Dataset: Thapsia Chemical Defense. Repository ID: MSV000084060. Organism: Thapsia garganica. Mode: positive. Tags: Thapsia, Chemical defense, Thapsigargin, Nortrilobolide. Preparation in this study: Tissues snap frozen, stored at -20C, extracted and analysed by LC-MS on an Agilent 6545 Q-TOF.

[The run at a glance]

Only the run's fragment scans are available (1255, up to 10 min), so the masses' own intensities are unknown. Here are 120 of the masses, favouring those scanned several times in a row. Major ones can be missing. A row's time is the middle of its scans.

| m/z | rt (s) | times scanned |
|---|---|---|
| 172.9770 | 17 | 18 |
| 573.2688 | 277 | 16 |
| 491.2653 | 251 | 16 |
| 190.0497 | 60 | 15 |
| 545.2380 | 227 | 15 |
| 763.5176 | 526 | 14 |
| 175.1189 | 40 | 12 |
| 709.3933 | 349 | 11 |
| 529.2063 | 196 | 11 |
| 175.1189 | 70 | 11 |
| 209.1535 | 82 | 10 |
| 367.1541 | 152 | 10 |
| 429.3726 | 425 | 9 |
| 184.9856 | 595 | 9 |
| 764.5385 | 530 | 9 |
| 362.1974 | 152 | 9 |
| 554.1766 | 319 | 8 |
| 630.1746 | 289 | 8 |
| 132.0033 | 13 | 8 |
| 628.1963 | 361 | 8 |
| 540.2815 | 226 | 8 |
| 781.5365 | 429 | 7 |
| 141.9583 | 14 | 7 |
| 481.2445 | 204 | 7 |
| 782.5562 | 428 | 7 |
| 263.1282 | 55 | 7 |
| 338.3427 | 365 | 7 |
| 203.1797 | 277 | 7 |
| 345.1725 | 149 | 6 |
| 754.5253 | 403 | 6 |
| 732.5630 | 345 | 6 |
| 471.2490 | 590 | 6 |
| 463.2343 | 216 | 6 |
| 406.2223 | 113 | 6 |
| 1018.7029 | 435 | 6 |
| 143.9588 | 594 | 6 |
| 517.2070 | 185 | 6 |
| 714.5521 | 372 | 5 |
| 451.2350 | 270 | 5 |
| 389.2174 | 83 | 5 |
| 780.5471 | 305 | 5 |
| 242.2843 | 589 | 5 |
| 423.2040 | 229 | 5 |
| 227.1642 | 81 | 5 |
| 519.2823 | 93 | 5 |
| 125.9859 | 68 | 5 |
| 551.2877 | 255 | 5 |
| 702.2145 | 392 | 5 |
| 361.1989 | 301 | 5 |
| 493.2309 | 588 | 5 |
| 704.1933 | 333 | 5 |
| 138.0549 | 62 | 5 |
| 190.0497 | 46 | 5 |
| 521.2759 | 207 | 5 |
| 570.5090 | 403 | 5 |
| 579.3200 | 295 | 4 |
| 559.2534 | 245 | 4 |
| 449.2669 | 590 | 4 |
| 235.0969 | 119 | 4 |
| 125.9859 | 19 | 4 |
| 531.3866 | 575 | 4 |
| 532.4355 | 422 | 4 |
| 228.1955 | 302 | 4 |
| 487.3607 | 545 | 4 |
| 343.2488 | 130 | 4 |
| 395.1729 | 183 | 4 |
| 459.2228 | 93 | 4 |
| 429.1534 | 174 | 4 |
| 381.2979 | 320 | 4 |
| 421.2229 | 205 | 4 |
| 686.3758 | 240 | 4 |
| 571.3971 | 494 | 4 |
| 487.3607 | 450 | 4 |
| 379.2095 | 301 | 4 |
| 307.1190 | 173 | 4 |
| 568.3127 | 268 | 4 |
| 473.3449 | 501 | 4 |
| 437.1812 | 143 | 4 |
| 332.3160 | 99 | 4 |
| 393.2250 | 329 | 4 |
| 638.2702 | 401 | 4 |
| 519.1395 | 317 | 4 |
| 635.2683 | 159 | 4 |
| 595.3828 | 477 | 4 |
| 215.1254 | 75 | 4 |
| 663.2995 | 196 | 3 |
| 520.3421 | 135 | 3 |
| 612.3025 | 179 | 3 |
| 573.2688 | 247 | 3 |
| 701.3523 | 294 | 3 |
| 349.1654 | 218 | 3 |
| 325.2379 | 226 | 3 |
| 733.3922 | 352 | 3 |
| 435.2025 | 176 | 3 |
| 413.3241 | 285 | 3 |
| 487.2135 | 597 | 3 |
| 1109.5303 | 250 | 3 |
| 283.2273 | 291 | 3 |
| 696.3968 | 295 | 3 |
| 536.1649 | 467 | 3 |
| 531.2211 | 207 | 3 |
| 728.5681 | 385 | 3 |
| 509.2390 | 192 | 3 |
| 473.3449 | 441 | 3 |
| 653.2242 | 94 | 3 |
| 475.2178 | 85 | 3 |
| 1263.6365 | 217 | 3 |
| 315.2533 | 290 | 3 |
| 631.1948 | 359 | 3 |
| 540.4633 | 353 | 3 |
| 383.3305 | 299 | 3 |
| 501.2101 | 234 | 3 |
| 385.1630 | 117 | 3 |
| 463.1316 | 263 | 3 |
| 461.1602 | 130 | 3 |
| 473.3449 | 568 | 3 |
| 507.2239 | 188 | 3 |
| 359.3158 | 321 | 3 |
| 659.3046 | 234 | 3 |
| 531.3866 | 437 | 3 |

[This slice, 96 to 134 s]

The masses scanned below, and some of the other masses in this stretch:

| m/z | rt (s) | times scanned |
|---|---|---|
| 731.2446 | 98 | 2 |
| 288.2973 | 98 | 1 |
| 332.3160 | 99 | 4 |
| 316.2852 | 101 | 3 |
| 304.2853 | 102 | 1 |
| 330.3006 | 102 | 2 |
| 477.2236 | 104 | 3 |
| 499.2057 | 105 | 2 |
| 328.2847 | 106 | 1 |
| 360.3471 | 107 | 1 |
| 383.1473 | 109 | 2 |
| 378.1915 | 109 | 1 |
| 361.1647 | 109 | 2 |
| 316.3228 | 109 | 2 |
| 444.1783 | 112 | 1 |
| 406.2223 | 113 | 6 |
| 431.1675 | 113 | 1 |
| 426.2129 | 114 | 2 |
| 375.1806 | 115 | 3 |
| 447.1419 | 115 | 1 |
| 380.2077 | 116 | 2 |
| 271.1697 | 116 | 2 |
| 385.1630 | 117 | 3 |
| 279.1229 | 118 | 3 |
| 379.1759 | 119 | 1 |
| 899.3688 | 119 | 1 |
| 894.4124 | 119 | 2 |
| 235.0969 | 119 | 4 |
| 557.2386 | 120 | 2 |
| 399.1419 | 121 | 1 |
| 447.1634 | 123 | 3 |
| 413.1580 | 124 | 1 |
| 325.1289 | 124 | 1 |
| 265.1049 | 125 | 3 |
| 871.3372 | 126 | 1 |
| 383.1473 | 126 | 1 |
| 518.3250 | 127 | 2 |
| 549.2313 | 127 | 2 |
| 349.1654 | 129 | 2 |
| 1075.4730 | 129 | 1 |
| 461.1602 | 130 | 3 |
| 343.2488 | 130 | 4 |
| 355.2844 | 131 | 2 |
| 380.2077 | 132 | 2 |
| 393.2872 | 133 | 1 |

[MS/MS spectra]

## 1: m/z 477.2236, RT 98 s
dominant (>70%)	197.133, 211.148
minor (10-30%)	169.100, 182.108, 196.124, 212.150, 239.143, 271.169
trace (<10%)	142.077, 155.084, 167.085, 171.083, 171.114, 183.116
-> Likely formula C24H32N2O8 ([M+H]+, ion C24H33N2O8+). This scan alone may not settle the call.
Assigned peaks:
  155.084 C12H11+
  167.085 C13H11+
  169.100 C13H13+
  182.108 C14H14+•
  183.116 C14H15+
  196.124 C15H16+•
  197.133 C15H17+
  211.148 C16H19+
  239.143 C17H19O+
  271.169 C18H23O2+

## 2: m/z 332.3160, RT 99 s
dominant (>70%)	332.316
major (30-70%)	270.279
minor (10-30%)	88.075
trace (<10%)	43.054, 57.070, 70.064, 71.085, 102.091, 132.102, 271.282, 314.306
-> Composition C19H42NO3+; not identified further. Likely class: Organonitrogen compounds.
Assigned peaks:
  57.070 C4H9+
  70.064 C4H8N+
  88.075 C4H10NO+
  102.091 C5H12NO+
  270.279 C17H36NO+ (loss of C2H6O2)
  314.306 C19H40NO2+ (loss of H2O)
  332.316 precursor

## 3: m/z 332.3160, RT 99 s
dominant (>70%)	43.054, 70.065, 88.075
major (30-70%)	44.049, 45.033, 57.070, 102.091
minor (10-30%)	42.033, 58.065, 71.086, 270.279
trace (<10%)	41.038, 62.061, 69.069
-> Composition C19H42NO3+; not identified further.
Assigned peaks:
  41.038 C3H5+
  42.033 C2H4N+
  43.054 C3H7+
  44.049 C2H6N+
  45.033 C2H5O+
  57.070 C4H9+
  58.065 C3H8N+
  62.061 C2H8NO+
  69.069 C5H9+
  70.065 C4H8N+
  71.086 C5H11+
  88.075 C4H10NO+
  102.091 C5H12NO+
  270.279 C17H36NO+ (loss of C2H6O2)

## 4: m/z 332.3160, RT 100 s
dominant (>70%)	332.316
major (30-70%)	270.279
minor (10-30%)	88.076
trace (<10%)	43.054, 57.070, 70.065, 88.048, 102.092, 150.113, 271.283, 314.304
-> Composition C19H42NO3+; not identified further. Likely class: Organonitrogen compounds.
Assigned peaks:
  43.054 C3H7+
  57.070 C4H9+
  70.065 C4H8N+
  88.076 C4H10NO+
  102.092 C5H12NO+
  150.113 C6H16NO3+
  270.279 C17H36NO+ (loss of C2H6O2)
  314.304 C19H40NO2+ (loss of H2O)
  332.316 precursor

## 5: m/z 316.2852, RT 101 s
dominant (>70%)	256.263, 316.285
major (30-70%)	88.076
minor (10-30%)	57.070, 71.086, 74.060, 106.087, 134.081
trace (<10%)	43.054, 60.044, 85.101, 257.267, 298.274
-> Likely formula C18H37NO3 ([M+H]+, ion C18H38NO3+).
Assigned peaks:
  43.054 C3H7+
  57.070 C4H9+
  60.044 C2H6NO+
  71.086 C5H11+
  74.060 C3H8NO+
  85.101 C6H13+
  88.076 C4H10NO+
  106.087 C4H12NO2+
  134.081 C5H12NO3+
  256.263 C16H34NO+ (loss of C2H4O2)
  316.285 precursor

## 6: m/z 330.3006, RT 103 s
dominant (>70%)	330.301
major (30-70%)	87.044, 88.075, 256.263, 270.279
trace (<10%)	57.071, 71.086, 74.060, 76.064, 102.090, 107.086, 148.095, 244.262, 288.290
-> Composition C19H40NO3+; not identified further.
Structure candidates for C19H39NO3 [M+H]+, most likely first:
  CCCCCCCCCCCCCN(CCO)CCOC(C)=O (in silico) (0.14)
  other (0.86)
Assigned peaks:
  57.071 C4H9+
  74.060 C3H8NO+
  87.044 C4H7O2+
  88.075 C4H10NO+
  102.090 C5H12NO+
  107.086 C8H11+
  244.262 C15H34NO+ (loss of C4H6O2)
  256.263 C16H34NO+ (loss of C3H6O2)
  270.279 C17H36NO+ (loss of C2H4O2)
  288.290 C17H38NO2+ (loss of C2H2O)
  330.301 precursor

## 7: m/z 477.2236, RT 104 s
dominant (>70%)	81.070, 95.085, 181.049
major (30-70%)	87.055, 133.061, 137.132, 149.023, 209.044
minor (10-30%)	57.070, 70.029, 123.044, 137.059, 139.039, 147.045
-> Composition C24H33N2O8+; not identified further.
Assigned peaks:
  57.070 C4H9+
  70.029 C3H4NO+
  81.070 C6H9+
  87.055 C3H7N2O+
  95.085 C7H11+
  123.044 C7H7O2+
  133.061 C4H9N2O3+
  137.059 C8H9O2+
  137.132 C10H17+
  139.039 C7H7O3+
  147.045 C9H7O2+
  149.023 C8H5O3+
  181.049 C9H9O4+
  209.044 C10H9O5+

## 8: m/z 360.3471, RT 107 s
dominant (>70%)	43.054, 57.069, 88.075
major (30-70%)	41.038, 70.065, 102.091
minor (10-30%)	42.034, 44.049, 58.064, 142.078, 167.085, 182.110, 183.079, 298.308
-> Composition C21H46NO3+; not identified further. Likely class: Organonitrogen compounds.
Assigned peaks:
  41.038 C3H5+
  42.034 C2H4N+
  43.054 C3H7+
  44.049 C2H6N+
  57.069 C4H9+
  70.065 C4H8N+
  88.075 C4H10NO+
  102.091 C5H12NO+
  298.308 C19H40NO+ (loss of C2H6O2)

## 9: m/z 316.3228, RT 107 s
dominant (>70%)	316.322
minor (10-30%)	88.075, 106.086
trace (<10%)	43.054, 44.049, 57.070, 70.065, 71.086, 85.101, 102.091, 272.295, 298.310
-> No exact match. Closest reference: Lauryldiethanolamine, CCCCCCCCCCCCN(CCO)CCO ([M+H]+ 274.2741), shifted by +42.0470 (+C3H6). Formula C19H41NO2, [M+H]+. Reads as C3H6 more (longer chain). The scaffold is a hypothesis.
Assigned peaks:
  57.070 C4H9+
  70.065 C4H8N+
  71.086 C5H11+
  85.101 C6H13+
  88.075 C4H10NO+
  102.091 C5H12NO+
  106.086 C4H12NO2+
  272.295 C17H38NO+ (loss of C2H4O)
  298.310 C19H40NO+ (loss of H2O)
  316.322 precursor

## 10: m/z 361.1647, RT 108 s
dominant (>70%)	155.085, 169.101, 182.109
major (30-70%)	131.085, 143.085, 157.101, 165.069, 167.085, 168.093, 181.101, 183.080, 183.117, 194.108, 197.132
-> Composition C20H25O6+; not identified further.
Assigned peaks:
  131.085 C10H11+
  143.085 C11H11+
  155.085 C12H11+
  157.101 C12H13+
  165.069 C13H9+
  167.085 C13H11+
  168.093 C13H12+•
  169.101 C13H13+
  181.101 C14H13+
  182.109 C14H14+•
  183.080 C13H11O+
  183.117 C14H15+
  194.108 C15H14+•
  197.132 C15H17+

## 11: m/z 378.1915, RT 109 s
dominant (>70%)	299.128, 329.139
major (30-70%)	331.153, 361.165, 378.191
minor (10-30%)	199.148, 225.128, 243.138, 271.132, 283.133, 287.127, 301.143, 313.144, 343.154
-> Likely formula C20H24O6 ([M+NH4]+, ion C20H28NO6+).
Assigned peaks:
  199.148 C15H19+
  225.128 C16H17O+
  243.138 C16H19O2+
  271.132 C17H19O3+
  283.133 C18H19O3+
  287.127 C17H19O4+ (loss of C3H9NO2)
  299.128 C18H19O4+
  301.143 C18H21O4+ (loss of C2H7NO2)
  313.144 C19H21O4+
  331.153 C19H23O5+ (loss of CH5NO)
  343.154 C20H23O5+ (loss of H2O + NH3)
  361.165 C20H25O6+ (loss of NH3)
  378.191 precursor

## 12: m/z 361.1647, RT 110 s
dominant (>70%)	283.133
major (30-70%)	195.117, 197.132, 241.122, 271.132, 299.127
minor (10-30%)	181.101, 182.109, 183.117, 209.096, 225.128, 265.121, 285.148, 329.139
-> Appears at about the same time as scan 11, and the two masses fit one molecule, C20H24O6, as [M+NH4]+ there and [M+H]+ here. So this ion is probably C20H25O6+.
Assigned peaks:
  181.101 C14H13+
  182.109 C14H14+•
  183.117 C14H15+
  195.117 C15H15+
  197.132 C15H17+
  209.096 C15H13O+
  241.122 C16H17O2+
  265.121 C18H17O2+
  271.132 C17H19O3+ (loss of C3H6O3)
  283.133 C18H19O3+ (loss of C2H6O3)
  285.148 C18H21O3+ (loss of C2H4O3)
  299.127 C18H19O4+ (loss of C2H6O2)
  329.139 C19H21O5+ (loss of CH4O)

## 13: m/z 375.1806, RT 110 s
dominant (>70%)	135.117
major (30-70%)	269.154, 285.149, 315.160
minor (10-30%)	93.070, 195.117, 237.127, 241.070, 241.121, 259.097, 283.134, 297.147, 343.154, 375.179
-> Likely formula C21H26O6 ([M+H]+, ion C21H27O6+).
Assigned peaks:
  93.070 C7H9+
  135.117 C10H15+
  195.117 C15H15+
  237.127 C17H17O+
  241.070 C11H13O6+
  241.121 C16H17O2+
  259.097 C15H15O4+
  269.154 C18H21O2+
  285.149 C18H21O3+ (loss of C3H6O3)
  297.147 C19H21O3+ (loss of C2H6O3)
  343.154 C20H23O5+ (loss of CH4O)
  375.179 precursor

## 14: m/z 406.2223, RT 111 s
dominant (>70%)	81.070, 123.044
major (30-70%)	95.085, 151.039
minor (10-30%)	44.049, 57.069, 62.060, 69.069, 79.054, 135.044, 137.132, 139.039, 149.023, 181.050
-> Likely formula C22H31NO6 ([M+H]+, ion C22H32NO6+). Likely class: Prenol lipids.
Assigned peaks:
  44.049 C2H6N+
  57.069 C4H9+
  62.060 C2H8NO+
  69.069 C5H9+
  79.054 C6H7+
  81.070 C6H9+
  95.085 C7H11+
  123.044 C7H7O2+
  135.044 C8H7O2+
  137.132 C10H17+
  139.039 C7H7O3+
  149.023 C8H5O3+
  151.039 C8H7O3+
  181.050 C9H9O4+

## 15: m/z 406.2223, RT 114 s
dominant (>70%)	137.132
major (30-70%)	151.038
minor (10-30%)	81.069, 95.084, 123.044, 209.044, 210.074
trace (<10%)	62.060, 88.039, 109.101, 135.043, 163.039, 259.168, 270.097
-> Composition C22H32NO6+; not identified further. Likely class: Prenol lipids.
Assigned peaks:
  62.060 C2H8NO+
  81.069 C6H9+
  88.039 C3H6NO2+
  109.101 C8H13+
  123.044 C7H7O2+
  137.132 C10H17+
  151.038 C8H7O3+
  163.039 C9H7O3+
  209.044 C10H9O5+
  259.168 C17H23O2+
  270.097 C12H16NO6+

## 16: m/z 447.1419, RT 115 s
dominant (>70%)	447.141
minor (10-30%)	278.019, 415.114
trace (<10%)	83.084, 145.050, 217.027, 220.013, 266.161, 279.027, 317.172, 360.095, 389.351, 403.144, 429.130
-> Ion formula probably C21H28KO8+. This ion alone may not settle the call.
Assigned peaks:
  220.013 C9H9KO4+•
  278.019 C11H11KO6+•
  279.027 C11H12KO6+
  360.095 C17H21KO6+•
  415.114 C20H24KO7+ (loss of CH4O)
  429.130 C21H26KO7+ (loss of H2O)
  447.141 precursor

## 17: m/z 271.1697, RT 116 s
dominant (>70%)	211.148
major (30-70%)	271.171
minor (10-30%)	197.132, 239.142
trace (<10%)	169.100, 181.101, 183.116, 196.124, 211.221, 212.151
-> Ion formula probably C18H23O2+.
Assigned peaks:
  169.100 C13H13+
  197.132 C15H17+ (loss of C3H6O2)
  211.148 C16H19+ (loss of C2H4O2)
  239.142 C17H19O+ (loss of CH4O)
  271.171 precursor

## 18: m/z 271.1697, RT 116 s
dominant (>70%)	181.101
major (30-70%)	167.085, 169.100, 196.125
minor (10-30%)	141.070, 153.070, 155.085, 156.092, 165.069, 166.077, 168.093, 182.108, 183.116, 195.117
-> Ion formula probably C18H23O2+.
Assigned peaks:
  141.070 C11H9+
  153.070 C12H9+
  155.085 C12H11+
  156.092 C12H12+•
  166.077 C13H10+•
  167.085 C13H11+
  168.093 C13H12+•
  169.100 C13H13+
  181.101 C14H13+ (loss of C4H10O2)
  182.108 C14H14+•
  183.116 C14H15+ (loss of C4H8O2)
  195.117 C15H15+ (loss of C3H8O2)
  196.125 C15H16+•

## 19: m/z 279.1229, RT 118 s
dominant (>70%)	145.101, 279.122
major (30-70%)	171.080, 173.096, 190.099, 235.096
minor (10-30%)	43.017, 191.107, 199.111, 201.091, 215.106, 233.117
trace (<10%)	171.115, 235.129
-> Composition C15H19O5+; not identified further.
Assigned peaks:
  43.017 C2H3O+
  145.101 C11H13+
  171.080 C12H11O+
  173.096 C12H13O+
  190.099 C12H14O2+•
  191.107 C12H15O2+ (loss of C3H4O3)
  199.111 C14H15O+ (loss of CH4O4)
  201.091 C13H13O2+ (loss of C2H6O3)
  215.106 C14H15O2+ (loss of CH2O2 + H2O)
  233.117 C14H17O3+ (loss of CH2O2)
  235.096 C13H15O4+ (loss of C2H4O)
  279.122 precursor

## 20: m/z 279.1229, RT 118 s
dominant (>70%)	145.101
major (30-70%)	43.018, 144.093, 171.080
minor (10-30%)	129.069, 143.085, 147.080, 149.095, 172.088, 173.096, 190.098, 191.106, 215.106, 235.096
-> Composition C15H19O5+; not identified further.
Assigned peaks:
  43.018 C2H3O+
  129.069 C10H9+
  143.085 C11H11+
  144.093 C11H12+•
  145.101 C11H13+
  147.080 C10H11O+
  149.095 C10H13O+
  171.080 C12H11O+
  172.088 C12H12O+•
  173.096 C12H13O+
  190.098 C12H14O2+•
  191.106 C12H15O2+ (loss of C3H4O3)
  215.106 C14H15O2+ (loss of CH2O2 + H2O)
  235.096 C13H15O4+ (loss of C2H4O)

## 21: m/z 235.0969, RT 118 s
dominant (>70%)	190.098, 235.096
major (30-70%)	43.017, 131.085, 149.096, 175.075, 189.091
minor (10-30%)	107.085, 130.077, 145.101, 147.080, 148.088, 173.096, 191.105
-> Composition C13H15O4+; not identified further.
Assigned peaks:
  43.017 C2H3O+
  107.085 C8H11+
  130.077 C10H10+•
  131.085 C10H11+
  145.101 C11H13+ (loss of C2H2O4)
  147.080 C10H11O+ (loss of C3H4O3)
  148.088 C10H12O+•
  149.096 C10H13O+ (loss of C3H2O3)
  173.096 C12H13O+ (loss of CH2O3)
  175.075 C11H11O2+ (loss of C2H4O2)
  189.091 C12H13O2+ (loss of CH2O2)
  190.098 C12H14O2+•
  191.105 C12H15O2+ (loss of CO2)
  235.096 precursor

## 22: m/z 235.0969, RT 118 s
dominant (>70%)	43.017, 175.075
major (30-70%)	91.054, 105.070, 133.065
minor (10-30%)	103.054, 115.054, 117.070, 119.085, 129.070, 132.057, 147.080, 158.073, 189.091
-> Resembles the [M+H]+ spectrum of 7,8-dihydroxy-3,5,7-trimethyl-8H-isochromen-6-one (CC1=CC2=C(C)C(=O)C(C)(O)C(O)C2=CO1, m/z 223.0965); the precursor differs by +C. That gives C13H14O4 ([M+H]+). The formula is firmer than the structure.
Assigned peaks:
  43.017 C2H3O+
  91.054 C7H7+
  103.054 C8H7+
  105.070 C8H9+
  115.054 C9H7+
  117.070 C9H9+
  119.085 C9H11+
  129.070 C10H9+
  132.057 C9H8O+•
  133.065 C9H9O+
  147.080 C10H11O+ (loss of C3H4O3)
  175.075 C11H11O2+ (loss of C2H4O2)
  189.091 C12H13O2+ (loss of CH2O2)

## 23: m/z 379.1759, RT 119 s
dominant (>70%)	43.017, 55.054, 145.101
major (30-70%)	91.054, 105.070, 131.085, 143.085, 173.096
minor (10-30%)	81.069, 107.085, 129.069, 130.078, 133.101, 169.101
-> Likely formula C20H26O7 ([M+H]+, ion C20H27O7+).
Assigned peaks:
  43.017 C2H3O+
  55.054 C4H7+
  81.069 C6H9+
  91.054 C7H7+
  105.070 C8H9+
  107.085 C8H11+
  129.069 C10H9+
  130.078 C10H10+•
  131.085 C10H11+
  133.101 C10H13+
  143.085 C11H11+
  145.101 C11H13+
  169.101 C13H13+
  173.096 C12H13O+

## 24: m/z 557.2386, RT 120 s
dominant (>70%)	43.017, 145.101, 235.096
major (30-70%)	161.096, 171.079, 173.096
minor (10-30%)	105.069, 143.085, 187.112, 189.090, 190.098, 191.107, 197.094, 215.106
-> Ion formula probably C30H37O10+.
Assigned peaks:
  43.017 C2H3O+
  105.069 C8H9+
  143.085 C11H11+
  145.101 C11H13+
  161.096 C11H13O+
  171.079 C12H11O+
  173.096 C12H13O+
  187.112 C13H15O+
  189.090 C12H13O2+
  190.098 C12H14O2+•
  191.107 C12H15O2+
  215.106 C14H15O2+
  235.096 C13H15O4+

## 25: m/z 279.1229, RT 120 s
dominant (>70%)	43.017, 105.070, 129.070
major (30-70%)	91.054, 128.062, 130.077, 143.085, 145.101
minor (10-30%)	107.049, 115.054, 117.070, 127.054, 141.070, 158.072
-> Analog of Inulicin (C=C1C(=O)OC2CC(C)=C(C(C)CCCOC(C)=O)C(O)C12); mass difference -30.0470, -C2H6. That gives C15H18O5 ([M+H]+). The link is tentative.
Assigned peaks:
  43.017 C2H3O+
  91.054 C7H7+
  105.070 C8H9+
  107.049 C7H7O+
  115.054 C9H7+
  117.070 C9H9+
  127.054 C10H7+
  128.062 C10H8+•
  129.070 C10H9+
  130.077 C10H10+•
  141.070 C11H9+
  143.085 C11H11+
  145.101 C11H13+

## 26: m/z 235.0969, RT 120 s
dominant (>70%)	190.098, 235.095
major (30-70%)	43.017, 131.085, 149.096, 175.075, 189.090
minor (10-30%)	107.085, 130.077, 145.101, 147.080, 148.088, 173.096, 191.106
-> Composition C13H15O4+; not identified further.
Assigned peaks:
  43.017 C2H3O+
  107.085 C8H11+
  130.077 C10H10+•
  131.085 C10H11+
  145.101 C11H13+ (loss of C2H2O4)
  147.080 C10H11O+ (loss of C3H4O3)
  148.088 C10H12O+•
  149.096 C10H13O+ (loss of C3H2O3)
  173.096 C12H13O+ (loss of CH2O3)
  175.075 C11H11O2+ (loss of C2H4O2)
  189.090 C12H13O2+ (loss of CH2O2)
  190.098 C12H14O2+•
  191.106 C12H15O2+ (loss of CO2)
  235.095 precursor

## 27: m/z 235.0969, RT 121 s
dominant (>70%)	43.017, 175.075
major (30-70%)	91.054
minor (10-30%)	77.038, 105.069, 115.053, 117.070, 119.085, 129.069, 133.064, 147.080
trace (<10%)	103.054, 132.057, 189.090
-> Composition C13H15O4+; not identified further.
Assigned peaks:
  43.017 C2H3O+
  77.038 C6H5+
  91.054 C7H7+
  103.054 C8H7+
  105.069 C8H9+
  115.053 C9H7+
  117.070 C9H9+
  119.085 C9H11+
  129.069 C10H9+
  133.064 C9H9O+
  147.080 C10H11O+ (loss of C3H4O3)
  175.075 C11H11O2+ (loss of C2H4O2)
  189.090 C12H13O2+ (loss of CH2O2)

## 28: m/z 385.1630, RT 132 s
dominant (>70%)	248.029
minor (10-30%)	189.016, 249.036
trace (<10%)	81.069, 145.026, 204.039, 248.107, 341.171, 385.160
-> Likely formula C20H26O6 ([M+Na]+, ion C20H26NaO6+).

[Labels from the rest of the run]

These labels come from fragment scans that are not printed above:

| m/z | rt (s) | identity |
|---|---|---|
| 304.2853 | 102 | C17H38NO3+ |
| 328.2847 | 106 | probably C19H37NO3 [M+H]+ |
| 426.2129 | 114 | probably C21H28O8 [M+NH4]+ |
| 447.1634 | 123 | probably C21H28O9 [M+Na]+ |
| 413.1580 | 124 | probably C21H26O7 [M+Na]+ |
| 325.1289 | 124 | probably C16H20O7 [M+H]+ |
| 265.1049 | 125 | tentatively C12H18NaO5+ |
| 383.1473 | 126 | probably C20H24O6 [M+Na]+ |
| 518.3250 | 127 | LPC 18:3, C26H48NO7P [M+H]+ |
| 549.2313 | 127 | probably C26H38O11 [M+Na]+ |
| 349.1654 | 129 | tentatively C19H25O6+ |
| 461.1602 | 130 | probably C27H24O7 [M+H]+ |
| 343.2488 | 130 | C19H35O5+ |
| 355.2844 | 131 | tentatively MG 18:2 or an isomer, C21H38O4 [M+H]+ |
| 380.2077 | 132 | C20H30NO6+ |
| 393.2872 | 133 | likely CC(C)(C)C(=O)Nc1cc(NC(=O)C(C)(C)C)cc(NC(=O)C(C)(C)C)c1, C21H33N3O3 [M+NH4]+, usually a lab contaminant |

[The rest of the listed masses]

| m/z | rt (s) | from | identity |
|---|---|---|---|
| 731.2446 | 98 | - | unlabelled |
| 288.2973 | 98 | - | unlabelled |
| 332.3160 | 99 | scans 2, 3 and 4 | C19H42NO3+ |
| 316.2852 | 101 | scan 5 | probably C18H37NO3 [M+H]+ |
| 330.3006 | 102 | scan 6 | C19H40NO3+ |
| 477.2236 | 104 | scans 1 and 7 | probably C24H32N2O8 [M+H]+ |
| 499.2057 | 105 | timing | probably [M+Na]+ of the molecule that gives 477.2236 (C24H32N2O8) |
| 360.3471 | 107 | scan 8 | C21H46NO3+ |
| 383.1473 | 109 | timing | probably [M+Na]+ of the molecule that gives 361.1647 (C20H24O6) |
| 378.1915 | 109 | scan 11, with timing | probably [M+NH4]+ of the molecule that gives 361.1647 (C20H24O6) |
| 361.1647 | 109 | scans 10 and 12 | probably C20H24O6 [M+H]+ |
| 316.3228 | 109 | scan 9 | probably C19H41NO2 [M+H]+ |
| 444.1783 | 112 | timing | probably [M+K]+ of the molecule that gives 406.2223 (C22H31NO6) |
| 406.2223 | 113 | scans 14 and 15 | probably C22H31NO6 [M+H]+ |
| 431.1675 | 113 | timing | probably [M+Na]+ of the molecule that gives 426.2129 (C21H28O8) |
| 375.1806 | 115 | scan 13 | probably C21H26O6 [M+H]+ |
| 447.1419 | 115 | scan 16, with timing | probably [M+K]+ of the molecule that gives 426.2129 (C21H28O8) |
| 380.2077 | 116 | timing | probably [M+NH4]+ of the molecule that gives 385.1630 (C20H26O6) |
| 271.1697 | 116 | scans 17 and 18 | tentatively C18H23O2+ |
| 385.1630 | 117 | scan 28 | probably C20H26O6 [M+Na]+ |
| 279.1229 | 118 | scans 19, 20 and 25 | probably C15H18O5 [M+H]+ |
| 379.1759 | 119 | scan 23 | probably C20H26O7 [M+H]+ |
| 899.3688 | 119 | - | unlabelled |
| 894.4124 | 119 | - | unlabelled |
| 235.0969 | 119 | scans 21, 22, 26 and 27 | probably C13H14O4 [M+H]+ |
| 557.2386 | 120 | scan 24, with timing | probably [2M+H]+ of the molecule that gives 279.1229 (C15H18O5) |
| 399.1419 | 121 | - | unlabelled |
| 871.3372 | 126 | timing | probably [2M+Na]+ of the molecule that gives 447.1634 (C21H28O9) |
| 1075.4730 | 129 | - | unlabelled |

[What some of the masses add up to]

- At 104 s, 2 masses probably come from one molecule, C24H32N2O8: 477.2236 [M+H]+ and 499.2057 [M+Na]+.
- At 109 s, 3 masses probably come from one molecule, C20H24O6: 361.1647 [M+H]+, 383.1473 [M+Na]+ and 378.1915 [M+NH4]+.
- At 113 s, 2 masses probably come from one molecule, C22H31NO6: 406.2223 [M+H]+ and 444.1783 [M+K]+.
- At 114 s, 3 masses probably come from one molecule, C21H28O8: 426.2129 [M+NH4]+, 431.1675 [M+Na]+ and 447.1419 [M+K]+.
- At 117 s, 2 masses probably come from one molecule, C20H26O6: 385.1630 [M+Na]+ and 380.2077 [M+NH4]+.
- At 118 s, 2 masses probably come from one molecule, C15H18O5: 279.1229 [M+H]+ and 557.2386 [2M+H]+.
- At 123 s, 2 masses probably come from one molecule, C21H28O9: 447.1634 [M+Na]+ and 871.3372 [2M+Na]+.